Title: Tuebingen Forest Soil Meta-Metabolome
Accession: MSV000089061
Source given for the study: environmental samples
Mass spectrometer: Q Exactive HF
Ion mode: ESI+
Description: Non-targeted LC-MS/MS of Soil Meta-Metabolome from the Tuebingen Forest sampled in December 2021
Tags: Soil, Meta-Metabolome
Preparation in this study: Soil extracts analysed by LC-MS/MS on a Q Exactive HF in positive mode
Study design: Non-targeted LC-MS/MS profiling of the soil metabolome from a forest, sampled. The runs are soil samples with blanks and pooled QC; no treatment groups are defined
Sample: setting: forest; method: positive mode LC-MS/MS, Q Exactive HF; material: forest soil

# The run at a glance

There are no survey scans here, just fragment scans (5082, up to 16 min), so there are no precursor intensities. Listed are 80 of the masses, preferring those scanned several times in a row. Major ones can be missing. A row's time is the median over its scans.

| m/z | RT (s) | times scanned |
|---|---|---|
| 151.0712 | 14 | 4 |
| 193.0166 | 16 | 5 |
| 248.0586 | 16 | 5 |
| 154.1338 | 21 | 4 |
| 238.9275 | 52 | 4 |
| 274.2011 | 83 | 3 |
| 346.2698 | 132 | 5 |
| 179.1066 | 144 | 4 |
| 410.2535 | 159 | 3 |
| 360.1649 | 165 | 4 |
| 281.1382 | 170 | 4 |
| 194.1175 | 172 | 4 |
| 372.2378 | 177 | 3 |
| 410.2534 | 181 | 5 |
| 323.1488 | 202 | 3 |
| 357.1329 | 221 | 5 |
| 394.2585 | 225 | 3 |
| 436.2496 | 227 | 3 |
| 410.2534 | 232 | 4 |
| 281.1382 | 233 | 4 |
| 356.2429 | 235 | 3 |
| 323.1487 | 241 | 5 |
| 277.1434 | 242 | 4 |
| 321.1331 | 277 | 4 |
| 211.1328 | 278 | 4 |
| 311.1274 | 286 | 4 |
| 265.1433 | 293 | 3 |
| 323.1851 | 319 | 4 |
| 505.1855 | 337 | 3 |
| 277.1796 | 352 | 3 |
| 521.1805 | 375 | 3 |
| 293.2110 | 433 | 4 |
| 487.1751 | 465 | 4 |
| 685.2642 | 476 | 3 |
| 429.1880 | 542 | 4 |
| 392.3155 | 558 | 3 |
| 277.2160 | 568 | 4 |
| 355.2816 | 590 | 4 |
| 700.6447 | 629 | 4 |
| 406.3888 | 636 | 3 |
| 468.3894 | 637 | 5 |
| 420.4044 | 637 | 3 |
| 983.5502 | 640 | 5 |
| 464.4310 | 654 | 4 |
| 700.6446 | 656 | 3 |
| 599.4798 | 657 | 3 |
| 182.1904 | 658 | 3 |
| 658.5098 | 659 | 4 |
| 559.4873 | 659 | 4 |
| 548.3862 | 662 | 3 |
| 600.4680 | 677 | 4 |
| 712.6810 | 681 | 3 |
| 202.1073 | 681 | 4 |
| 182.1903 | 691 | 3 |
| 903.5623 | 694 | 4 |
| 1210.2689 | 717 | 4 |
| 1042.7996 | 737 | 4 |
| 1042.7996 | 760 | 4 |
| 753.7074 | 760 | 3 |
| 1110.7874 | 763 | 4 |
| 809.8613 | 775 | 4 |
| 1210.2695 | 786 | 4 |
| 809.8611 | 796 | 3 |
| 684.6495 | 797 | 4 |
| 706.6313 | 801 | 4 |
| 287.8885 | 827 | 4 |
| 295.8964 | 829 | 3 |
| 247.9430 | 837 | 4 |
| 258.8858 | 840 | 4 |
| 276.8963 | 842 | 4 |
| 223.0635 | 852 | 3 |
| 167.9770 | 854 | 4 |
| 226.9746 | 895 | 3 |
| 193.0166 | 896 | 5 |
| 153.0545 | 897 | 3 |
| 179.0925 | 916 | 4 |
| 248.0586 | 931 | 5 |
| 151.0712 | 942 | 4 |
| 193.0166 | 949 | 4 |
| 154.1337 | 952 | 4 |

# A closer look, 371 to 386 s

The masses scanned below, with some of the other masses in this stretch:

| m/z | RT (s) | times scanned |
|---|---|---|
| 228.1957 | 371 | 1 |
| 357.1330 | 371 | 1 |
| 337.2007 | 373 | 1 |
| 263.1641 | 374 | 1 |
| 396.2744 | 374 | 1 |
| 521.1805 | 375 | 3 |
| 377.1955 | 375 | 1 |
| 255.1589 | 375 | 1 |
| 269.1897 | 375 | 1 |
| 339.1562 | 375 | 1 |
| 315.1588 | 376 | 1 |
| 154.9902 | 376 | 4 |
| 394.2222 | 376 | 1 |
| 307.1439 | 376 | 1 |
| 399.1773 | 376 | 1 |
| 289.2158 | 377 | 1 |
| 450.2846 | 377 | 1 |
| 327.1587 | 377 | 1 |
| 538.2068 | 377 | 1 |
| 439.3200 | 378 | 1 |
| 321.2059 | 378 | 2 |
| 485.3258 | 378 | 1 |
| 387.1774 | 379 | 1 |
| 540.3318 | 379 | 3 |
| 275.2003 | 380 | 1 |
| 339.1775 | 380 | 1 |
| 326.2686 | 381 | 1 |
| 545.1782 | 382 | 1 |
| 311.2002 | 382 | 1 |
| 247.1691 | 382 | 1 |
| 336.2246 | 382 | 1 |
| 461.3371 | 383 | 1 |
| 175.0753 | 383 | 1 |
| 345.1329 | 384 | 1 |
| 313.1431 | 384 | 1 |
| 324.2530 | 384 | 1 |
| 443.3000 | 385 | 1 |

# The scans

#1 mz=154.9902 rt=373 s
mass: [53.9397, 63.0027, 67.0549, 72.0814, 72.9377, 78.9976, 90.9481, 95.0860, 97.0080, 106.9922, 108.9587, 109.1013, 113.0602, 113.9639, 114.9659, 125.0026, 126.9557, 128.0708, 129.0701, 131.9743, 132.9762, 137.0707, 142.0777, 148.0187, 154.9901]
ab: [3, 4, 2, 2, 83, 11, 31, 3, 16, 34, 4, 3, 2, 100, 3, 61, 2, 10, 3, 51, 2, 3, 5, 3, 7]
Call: Reads as iron adduct ion (FeC4H7N2O+).

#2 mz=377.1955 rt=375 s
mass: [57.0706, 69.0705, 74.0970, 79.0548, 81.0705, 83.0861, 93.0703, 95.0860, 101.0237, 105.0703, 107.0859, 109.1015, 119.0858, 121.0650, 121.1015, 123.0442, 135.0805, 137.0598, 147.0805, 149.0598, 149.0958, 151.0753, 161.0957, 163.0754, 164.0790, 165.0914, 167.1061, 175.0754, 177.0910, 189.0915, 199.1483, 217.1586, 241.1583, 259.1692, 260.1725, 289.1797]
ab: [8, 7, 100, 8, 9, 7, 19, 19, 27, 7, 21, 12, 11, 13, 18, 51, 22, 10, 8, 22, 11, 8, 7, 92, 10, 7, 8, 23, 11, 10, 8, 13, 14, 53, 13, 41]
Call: C21H29O6+; most likely C21H28O6 as [M+H]+. No structure assigned.
Assigned peaks:
  57.0706 C4H9+
  69.0705 C5H9+
  79.0548 C6H7+
  81.0705 C6H9+
  83.0861 C6H11+
  93.0703 C7H9+
  95.0860 C7H11+
  101.0237 C4H5O3+
  105.0703 C8H9+
  107.0859 C8H11+
  109.1015 C8H13+
  119.0858 C9H11+
  121.0650 C8H9O+
  123.0442 C7H7O2+
  135.0805 C9H11O+
  137.0598 C8H9O2+
  149.0598 C9H9O2+
  151.0753 C9H11O2+
  161.0957 C11H13O+
  163.0754 C10H11O2+
  165.0914 C10H13O2+
  167.1061 C10H15O2+
  175.0754 C11H11O2+
  177.0910 C11H13O2+
  189.0915 C12H13O2+
  199.1483 C15H19+
  217.1586 C15H21O+
  241.1583 C17H21O+
  259.1692 C17H23O2+
  289.1797 C18H25O3+ (C3H4O3 lost)
Candidates for C21H28O6 [M+H]+, with the chance of each:
  CC1(COC(=O)CCC(=O)O)CCCC2(C)C3CCC(=O)C=C3C(=O)CC12 (0.21)
  other (0.79)

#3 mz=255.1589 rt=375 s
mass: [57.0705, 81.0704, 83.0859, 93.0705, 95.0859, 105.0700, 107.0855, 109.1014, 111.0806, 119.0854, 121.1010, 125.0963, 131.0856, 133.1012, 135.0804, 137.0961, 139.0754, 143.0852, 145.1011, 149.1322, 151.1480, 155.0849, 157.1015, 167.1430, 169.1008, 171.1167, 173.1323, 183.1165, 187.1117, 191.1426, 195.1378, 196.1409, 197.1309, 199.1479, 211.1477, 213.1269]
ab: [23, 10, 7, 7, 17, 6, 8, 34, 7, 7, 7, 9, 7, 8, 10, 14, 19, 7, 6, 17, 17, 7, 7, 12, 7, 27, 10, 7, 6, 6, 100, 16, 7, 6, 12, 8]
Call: Composition C14H23O4+; not identified further.
Assigned peaks:
  57.0705 C4H9+
  81.0704 C6H9+
  83.0859 C6H11+
  93.0705 C7H9+
  95.0859 C7H11+
  105.0700 C8H9+
  107.0855 C8H11+
  109.1014 C8H13+
  111.0806 C7H11O+
  119.0854 C9H11+
  125.0963 C8H13O+
  135.0804 C9H11O+
  137.0961 C9H13O+
  139.0754 C8H11O2+
  143.0852 C11H11+
  149.1322 C11H17+
  151.1480 C11H19+
  155.0849 C12H11+
  157.1015 C12H13+
  167.1430 C11H19O+ (C3H4O3 lost)
  169.1008 C13H13+
  171.1167 C13H15+
  173.1323 C13H17+
  183.1165 C14H15+
  187.1117 C13H15O+
  191.1426 C13H19O+ (CH2O2 + H2O lost)
  195.1378 C12H19O2+ (C2H4O2 lost)

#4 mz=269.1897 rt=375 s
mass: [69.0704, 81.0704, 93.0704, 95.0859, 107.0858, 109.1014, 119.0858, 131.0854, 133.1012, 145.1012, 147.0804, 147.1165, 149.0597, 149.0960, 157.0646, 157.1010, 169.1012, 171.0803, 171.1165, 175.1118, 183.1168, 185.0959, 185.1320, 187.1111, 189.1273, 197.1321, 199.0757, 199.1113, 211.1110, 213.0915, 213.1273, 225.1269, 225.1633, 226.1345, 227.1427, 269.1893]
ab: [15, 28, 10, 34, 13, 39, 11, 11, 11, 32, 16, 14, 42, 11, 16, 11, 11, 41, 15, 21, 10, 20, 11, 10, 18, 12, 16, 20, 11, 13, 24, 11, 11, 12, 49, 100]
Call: Ion formula probably C19H25O+.
Assigned peaks:
  69.0704 C5H9+
  81.0704 C6H9+
  93.0704 C7H9+
  95.0859 C7H11+
  107.0858 C8H11+
  109.1014 C8H13+
  119.0858 C9H11+
  157.0646 C11H9O+
  157.1010 C12H13+
  169.1012 C13H13+
  171.0803 C12H11O+ (C7H14 lost)
  171.1165 C13H15+ (C6H10O lost)
  175.1118 C12H15O+ (C7H10 lost)
  183.1168 C14H15+ (C5H10O lost)
  185.0959 C13H13O+ (C6H12 lost)
  185.1320 C14H17+ (C5H8O lost)
  187.1111 C13H15O+ (C6H10 lost)
  189.1273 C13H17O+ (C6H8 lost)
  197.1321 C15H17+ (C4H8O lost)
  199.1113 C14H15O+ (C5H10 lost)
  213.1273 C15H17O+ (C4H8 lost)
  225.1269 C16H17O+ (C3H8 lost)
  225.1633 C17H21+ (C2H4O lost)
  227.1427 C16H19O+ (C3H6 lost)
  269.1893 C19H25O+ precursor

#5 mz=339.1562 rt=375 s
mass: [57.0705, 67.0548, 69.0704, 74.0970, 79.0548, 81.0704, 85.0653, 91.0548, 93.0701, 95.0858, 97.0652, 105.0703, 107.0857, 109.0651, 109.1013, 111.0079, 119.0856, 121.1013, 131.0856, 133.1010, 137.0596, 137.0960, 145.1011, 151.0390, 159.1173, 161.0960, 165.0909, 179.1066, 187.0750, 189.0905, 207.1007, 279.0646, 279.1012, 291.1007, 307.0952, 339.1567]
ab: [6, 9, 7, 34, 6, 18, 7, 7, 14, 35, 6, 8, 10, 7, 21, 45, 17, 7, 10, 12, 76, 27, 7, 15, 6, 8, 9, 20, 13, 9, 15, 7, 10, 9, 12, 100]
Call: C19H24NaO4+; most likely C19H24O4 as [M+Na]+. No structure assigned.
Assigned peaks:
  57.0705 C4H9+
  67.0548 C5H7+
  69.0704 C5H9+
  79.0548 C6H7+
  81.0704 C6H9+
  85.0653 C5H9O+
  91.0548 C7H7+
  93.0701 C7H9+
  95.0858 C7H11+
  97.0652 C6H9O+
  105.0703 C8H9+
  107.0857 C8H11+
  109.0651 C7H9O+
  109.1013 C8H13+
  111.0079 C5H3O3+
  119.0856 C9H11+
  137.0596 C8H9O2+
  137.0960 C9H13O+
  151.0390 C8H7O3+
  161.0960 C11H13O+
  165.0909 C10H13O2+
  179.1066 C11H15O2+
  187.0750 C12H11O2+
  189.0905 C12H13O2+
  339.1567 C19H24NaO4+ precursor

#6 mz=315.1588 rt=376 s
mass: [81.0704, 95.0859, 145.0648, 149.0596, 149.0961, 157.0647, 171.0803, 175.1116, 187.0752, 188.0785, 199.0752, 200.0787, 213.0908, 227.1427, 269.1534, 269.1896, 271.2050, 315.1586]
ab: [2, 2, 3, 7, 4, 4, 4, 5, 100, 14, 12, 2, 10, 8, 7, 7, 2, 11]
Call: [M+H]+ of C19H22O4; best candidate, uncertain: CC(=O)c1ccc2c(c1)C(=O)CC1C(C)(C(=O)O)CCCC21C. Class: Prenol lipids.
Assigned peaks:
  149.0596 C9H9O2+
  157.0647 C11H9O+
  171.0803 C12H11O+
  175.1116 C12H15O+
  187.0752 C12H11O2+
  199.0752 C13H11O2+
  213.0908 C14H13O2+
  227.1427 C16H19O+ (C3H4O3 lost)
  269.1534 C18H21O2+ (CH2O2 lost)
  315.1586 C19H23O4+ precursor
Candidates for C19H22O4 [M+H]+, with the chance of each:
  CC(=O)c1ccc2c(c1)C(=O)CC1C(C)(C(=O)O)CCCC21C (0.59)
  other (0.41)

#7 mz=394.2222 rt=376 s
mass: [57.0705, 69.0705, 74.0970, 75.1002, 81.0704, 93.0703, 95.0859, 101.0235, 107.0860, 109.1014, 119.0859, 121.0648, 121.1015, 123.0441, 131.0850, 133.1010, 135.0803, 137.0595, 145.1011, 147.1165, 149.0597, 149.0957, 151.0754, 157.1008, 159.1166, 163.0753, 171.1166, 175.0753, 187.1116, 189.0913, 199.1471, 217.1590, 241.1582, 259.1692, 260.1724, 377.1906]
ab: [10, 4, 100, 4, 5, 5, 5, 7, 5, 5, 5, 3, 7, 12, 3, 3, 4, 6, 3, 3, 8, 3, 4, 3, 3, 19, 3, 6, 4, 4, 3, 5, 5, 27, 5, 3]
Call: Elutes with scan 2, and together they fit one molecule, C21H28O6, as [M+H]+ there and [M+NH4]+ here. So this ion is probably C21H32NO6+.
Assigned peaks:
  57.0705 C4H9+
  69.0705 C5H9+
  81.0704 C6H9+
  93.0703 C7H9+
  95.0859 C7H11+
  101.0235 C4H5O3+
  107.0860 C8H11+
  109.1014 C8H13+
  119.0859 C9H11+
  123.0441 C7H7O2+
  137.0595 C8H9O2+
  149.0597 C9H9O2+
  163.0753 C10H11O2+
  175.0753 C11H11O2+
  189.0913 C12H13O2+
  217.1590 C15H21O+
  241.1582 C17H21O+
  259.1692 C17H23O2+

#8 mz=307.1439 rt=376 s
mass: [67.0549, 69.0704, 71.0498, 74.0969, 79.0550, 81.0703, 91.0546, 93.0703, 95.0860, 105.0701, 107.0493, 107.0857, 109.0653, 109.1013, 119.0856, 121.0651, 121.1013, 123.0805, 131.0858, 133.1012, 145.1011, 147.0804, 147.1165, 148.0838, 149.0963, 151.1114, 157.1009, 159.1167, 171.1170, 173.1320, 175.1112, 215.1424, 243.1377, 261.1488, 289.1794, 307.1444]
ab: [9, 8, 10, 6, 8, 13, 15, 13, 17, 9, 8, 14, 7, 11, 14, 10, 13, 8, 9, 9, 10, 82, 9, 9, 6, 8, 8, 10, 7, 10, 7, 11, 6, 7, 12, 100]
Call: Ranked ion formulas (unconfirmed): C19H19N2O2+, score 0.64. If right, neutral C19H18N2O2, [M+H]+. Assuming C19H19N2O2+: peaks explained: 175.1112 C12H15O+, 171.1170 C13H15+, 157.1009 C12H13+, 123.0805 C8H11O+, 121.0651 C8H9O+, 119.0856 C9H11+, 109.1013 C8H13+, 109.0653 C7H9O+, 107.0857 C8H11+, 107.0493 C7H7O+, 105.0701 C8H9+, 95.0860 C7H11+, 93.0703 C7H9+, 91.0546 C7H7+, 81.0703 C6H9+, 79.0550 C6H7+, 71.0498 C4H7O+, 69.0704 C5H9+, 67.0549 C5H7+.

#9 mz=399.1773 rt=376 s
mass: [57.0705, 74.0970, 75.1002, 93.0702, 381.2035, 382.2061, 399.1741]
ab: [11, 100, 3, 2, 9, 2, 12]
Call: Elutes with scan 2, and together they fit one molecule, C21H28O6, as [M+H]+ there and [M+Na]+ here. The ion is then C21H28NaO6+.

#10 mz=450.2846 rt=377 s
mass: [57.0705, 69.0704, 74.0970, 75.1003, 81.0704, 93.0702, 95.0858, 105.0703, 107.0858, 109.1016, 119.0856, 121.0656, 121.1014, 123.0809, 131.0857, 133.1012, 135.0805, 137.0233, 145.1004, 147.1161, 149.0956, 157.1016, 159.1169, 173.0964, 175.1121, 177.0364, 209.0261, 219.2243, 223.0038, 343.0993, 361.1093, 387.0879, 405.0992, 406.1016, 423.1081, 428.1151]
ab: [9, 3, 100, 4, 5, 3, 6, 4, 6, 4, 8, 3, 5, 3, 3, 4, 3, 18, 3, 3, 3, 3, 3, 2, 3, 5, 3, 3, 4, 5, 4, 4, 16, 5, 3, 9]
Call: Ion formula probably C25H40NO6+.
Assigned peaks:
  57.0705 C4H9+
  81.0704 C6H9+
  95.0858 C7H11+
  107.0858 C8H11+
  119.0856 C9H11+
  137.0233 C7H5O3+

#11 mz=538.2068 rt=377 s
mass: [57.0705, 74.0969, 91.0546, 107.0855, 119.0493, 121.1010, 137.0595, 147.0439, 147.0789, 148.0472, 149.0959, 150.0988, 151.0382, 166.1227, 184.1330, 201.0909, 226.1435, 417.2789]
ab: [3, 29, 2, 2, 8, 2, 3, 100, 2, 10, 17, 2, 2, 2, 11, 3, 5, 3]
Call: Ion formula probably C29H32NO9+. Another ion of the same compound would help confirm this.
Assigned peaks:
  119.0493 C8H7O+
  147.0439 C9H7O2+
  184.1330 C10H18NO2+
  226.1435 C12H20NO3+

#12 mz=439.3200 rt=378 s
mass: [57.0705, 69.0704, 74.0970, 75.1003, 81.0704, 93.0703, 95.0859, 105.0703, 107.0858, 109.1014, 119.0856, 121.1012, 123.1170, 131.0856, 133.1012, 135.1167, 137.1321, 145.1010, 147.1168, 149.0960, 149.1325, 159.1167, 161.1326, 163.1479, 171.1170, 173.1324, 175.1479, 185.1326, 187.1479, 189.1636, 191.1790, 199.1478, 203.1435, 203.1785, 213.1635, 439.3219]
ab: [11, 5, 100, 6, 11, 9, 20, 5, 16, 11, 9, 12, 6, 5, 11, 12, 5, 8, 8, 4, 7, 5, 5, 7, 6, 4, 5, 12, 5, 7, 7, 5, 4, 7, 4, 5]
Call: Composition C29H43O3+; not identified further. This scan alone may not settle the call.
Assigned peaks:
  57.0705 C4H9+
  69.0704 C5H9+
  81.0704 C6H9+
  93.0703 C7H9+
  95.0859 C7H11+
  105.0703 C8H9+
  107.0858 C8H11+
  109.1014 C8H13+
  119.0856 C9H11+
  123.1170 C9H15+
  135.1167 C10H15+
  137.1321 C10H17+
  149.1325 C11H17+
  161.1326 C12H17+
  163.1479 C12H19+
  171.1170 C13H15+
  175.1479 C13H19+
  185.1326 C14H17+
  187.1479 C14H19+
  189.1636 C14H21+
  191.1790 C14H23+
  199.1478 C15H19+
  203.1435 C14H19O+
  213.1635 C16H21+
  439.3219 C29H43O3+ precursor

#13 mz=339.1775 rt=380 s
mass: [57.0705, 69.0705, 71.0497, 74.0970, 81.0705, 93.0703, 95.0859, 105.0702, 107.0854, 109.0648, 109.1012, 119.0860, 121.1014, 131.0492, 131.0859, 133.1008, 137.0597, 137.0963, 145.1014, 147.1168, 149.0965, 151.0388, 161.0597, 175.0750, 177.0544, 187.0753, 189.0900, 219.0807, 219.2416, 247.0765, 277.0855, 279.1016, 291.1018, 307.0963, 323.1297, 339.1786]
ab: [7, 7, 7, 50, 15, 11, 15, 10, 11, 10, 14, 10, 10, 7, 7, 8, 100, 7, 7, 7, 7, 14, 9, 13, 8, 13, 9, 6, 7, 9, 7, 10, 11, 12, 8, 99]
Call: Small ions: 137.0963 C9H13O+, 119.0860 C9H11+, 109.1012 C8H13+, 109.0648 C7H9O+, 107.0854 C8H11+, 105.0702 C8H9+, 95.0859 C7H11+, 93.0703 C7H9+, 74.0970 C4H12N+.

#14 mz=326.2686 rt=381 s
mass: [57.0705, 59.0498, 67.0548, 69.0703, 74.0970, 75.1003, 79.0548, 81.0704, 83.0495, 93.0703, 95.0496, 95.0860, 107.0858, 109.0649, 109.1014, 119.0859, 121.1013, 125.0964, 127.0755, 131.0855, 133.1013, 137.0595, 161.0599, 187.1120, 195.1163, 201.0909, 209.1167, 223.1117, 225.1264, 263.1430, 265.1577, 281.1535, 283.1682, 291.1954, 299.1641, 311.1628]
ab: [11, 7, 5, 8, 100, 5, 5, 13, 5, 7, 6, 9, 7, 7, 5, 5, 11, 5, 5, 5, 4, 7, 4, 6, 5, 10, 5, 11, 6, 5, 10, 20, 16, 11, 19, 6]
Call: Composition C19H36NO3+; not identified further.
Assigned peaks:
  57.0705 C4H9+
  59.0498 C3H7O+
  67.0548 C5H7+
  69.0703 C5H9+
  74.0970 C4H12N+
  79.0548 C6H7+
  81.0704 C6H9+
  83.0495 C5H7O+
  93.0703 C7H9+
  95.0496 C6H7O+
  95.0860 C7H11+
  107.0858 C8H11+
  109.0649 C7H9O+
  109.1014 C8H13+
  119.0859 C9H11+
  125.0964 C8H13O+
  127.0755 C7H11O2+
  137.0595 C8H9O2+

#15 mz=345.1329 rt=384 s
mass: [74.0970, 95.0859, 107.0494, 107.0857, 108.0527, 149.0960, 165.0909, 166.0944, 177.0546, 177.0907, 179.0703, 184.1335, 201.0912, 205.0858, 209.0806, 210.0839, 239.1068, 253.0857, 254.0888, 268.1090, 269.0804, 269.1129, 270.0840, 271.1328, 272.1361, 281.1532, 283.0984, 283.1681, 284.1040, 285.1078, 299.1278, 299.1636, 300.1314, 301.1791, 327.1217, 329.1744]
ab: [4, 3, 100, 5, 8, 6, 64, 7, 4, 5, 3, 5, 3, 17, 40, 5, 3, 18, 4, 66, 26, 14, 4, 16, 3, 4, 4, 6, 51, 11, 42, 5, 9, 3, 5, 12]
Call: C19H21O6+; most likely C19H20O6 as [M+H]+. No structure assigned.
Assigned peaks:
  107.0494 C7H7O+
  107.0857 C8H11+
  165.0909 C10H13O2+
  177.0546 C10H9O3+
  177.0907 C11H13O2+
  205.0858 C12H13O3+
  209.0806 C11H13O4+
  253.0857 C16H13O3+ (C3H8O3 lost)
  268.1090 C17H16O3+•
  269.0804 C16H13O4+ (C3H8O2 lost)
  271.1328 C17H19O3+ (C2H2O3 lost)
  284.1040 C17H16O4+•
  299.1278 C18H19O4+ (CH2O2 lost)

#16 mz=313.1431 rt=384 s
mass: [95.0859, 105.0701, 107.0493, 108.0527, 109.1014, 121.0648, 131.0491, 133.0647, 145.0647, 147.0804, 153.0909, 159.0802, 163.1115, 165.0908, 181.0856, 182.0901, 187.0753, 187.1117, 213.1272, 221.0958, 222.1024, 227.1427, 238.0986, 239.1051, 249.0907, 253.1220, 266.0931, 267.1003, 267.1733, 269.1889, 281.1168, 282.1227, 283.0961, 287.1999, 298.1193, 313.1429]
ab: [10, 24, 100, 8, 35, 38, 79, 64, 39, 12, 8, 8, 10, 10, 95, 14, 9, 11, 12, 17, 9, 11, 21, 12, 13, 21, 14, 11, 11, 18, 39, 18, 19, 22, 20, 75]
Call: Composition C19H21O4+; not identified further.
Assigned peaks:
  95.0859 C7H11+
  105.0701 C8H9+
  107.0493 C7H7O+
  109.1014 C8H13+
  121.0648 C8H9O+
  131.0491 C9H7O+
  133.0647 C9H9O+
  145.0647 C10H9O+
  153.0909 C9H13O2+
  159.0802 C11H11O+
  163.1115 C11H15O+
  165.0908 C10H13O2+
  181.0856 C10H13O3+
  187.0753 C12H11O2+
  187.1117 C13H15O+
  213.1272 C15H17O+
  221.0958 C16H13O+ (C3H8O3 lost)
  227.1427 C16H19O+ (C3H2O3 lost)
  238.0986 C16H14O2+•
  249.0907 C17H13O2+
  253.1220 C17H17O2+ (C2H4O2 lost)
  281.1168 C18H17O3+ (CH4O lost)
  283.0961 C17H15O4+ (C2H6 lost)
  313.1429 C19H21O4+ precursor

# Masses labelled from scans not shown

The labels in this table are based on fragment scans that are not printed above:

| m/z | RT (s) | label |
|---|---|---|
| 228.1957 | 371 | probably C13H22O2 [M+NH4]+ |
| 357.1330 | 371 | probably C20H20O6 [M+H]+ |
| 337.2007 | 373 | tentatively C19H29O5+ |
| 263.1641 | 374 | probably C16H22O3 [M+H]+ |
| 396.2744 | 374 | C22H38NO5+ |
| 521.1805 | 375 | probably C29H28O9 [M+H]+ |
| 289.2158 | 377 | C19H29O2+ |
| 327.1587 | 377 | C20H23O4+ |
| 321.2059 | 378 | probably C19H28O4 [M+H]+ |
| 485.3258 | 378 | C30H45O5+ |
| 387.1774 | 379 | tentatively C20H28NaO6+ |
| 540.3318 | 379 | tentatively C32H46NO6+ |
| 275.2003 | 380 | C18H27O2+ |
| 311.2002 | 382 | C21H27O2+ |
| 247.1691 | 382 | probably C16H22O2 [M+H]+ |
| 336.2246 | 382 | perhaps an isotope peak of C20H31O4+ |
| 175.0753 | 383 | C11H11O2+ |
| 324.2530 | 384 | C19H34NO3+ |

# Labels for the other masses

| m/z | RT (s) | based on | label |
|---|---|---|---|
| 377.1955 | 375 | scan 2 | probably C21H28O6 [M+H]+ |
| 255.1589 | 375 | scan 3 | C14H23O4+ |
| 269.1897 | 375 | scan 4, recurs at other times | tentatively C19H25O+ (perhaps background, or a peak's tail) |
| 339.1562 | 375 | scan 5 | probably C19H24O4 [M+Na]+ |
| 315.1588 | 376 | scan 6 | tentatively CC(=O)c1ccc2c(c1)C(=O)CC1C(C)(C(=O)O)CCCC21C, C19H22O4 [M+H]+ |
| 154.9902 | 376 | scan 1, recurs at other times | probably an iron adduct ion (perhaps background, or a peak's tail) |
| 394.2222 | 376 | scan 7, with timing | probably [M+NH4]+ of the molecule that gives 377.1955 (C21H28O6) |
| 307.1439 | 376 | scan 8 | unknown |
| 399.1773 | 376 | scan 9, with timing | probably [M+Na]+ of the molecule that gives 377.1955 (C21H28O6) |
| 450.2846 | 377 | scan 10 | tentatively C25H40NO6+ |
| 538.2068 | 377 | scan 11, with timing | probably [M+NH4]+ of the molecule that gives 521.1805 (C29H28O9) |
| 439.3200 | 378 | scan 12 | probably C29H43O3+ |
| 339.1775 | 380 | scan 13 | unknown |
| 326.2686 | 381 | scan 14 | C19H36NO3+ |
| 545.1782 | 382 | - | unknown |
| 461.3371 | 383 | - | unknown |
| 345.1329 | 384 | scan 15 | probably C19H20O6 [M+H]+ |
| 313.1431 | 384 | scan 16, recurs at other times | C19H21O4+ (perhaps background, or a peak's tail) |
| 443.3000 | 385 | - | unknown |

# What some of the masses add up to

- At 375 s, 2 masses probably come from one molecule, C29H28O9: 521.1805 [M+H]+ and 538.2068 [M+NH4]+.
- At 375 s, 3 masses probably come from one molecule, C21H28O6: 377.1955 [M+H]+, 399.1773 [M+Na]+ and 394.2222 [M+NH4]+.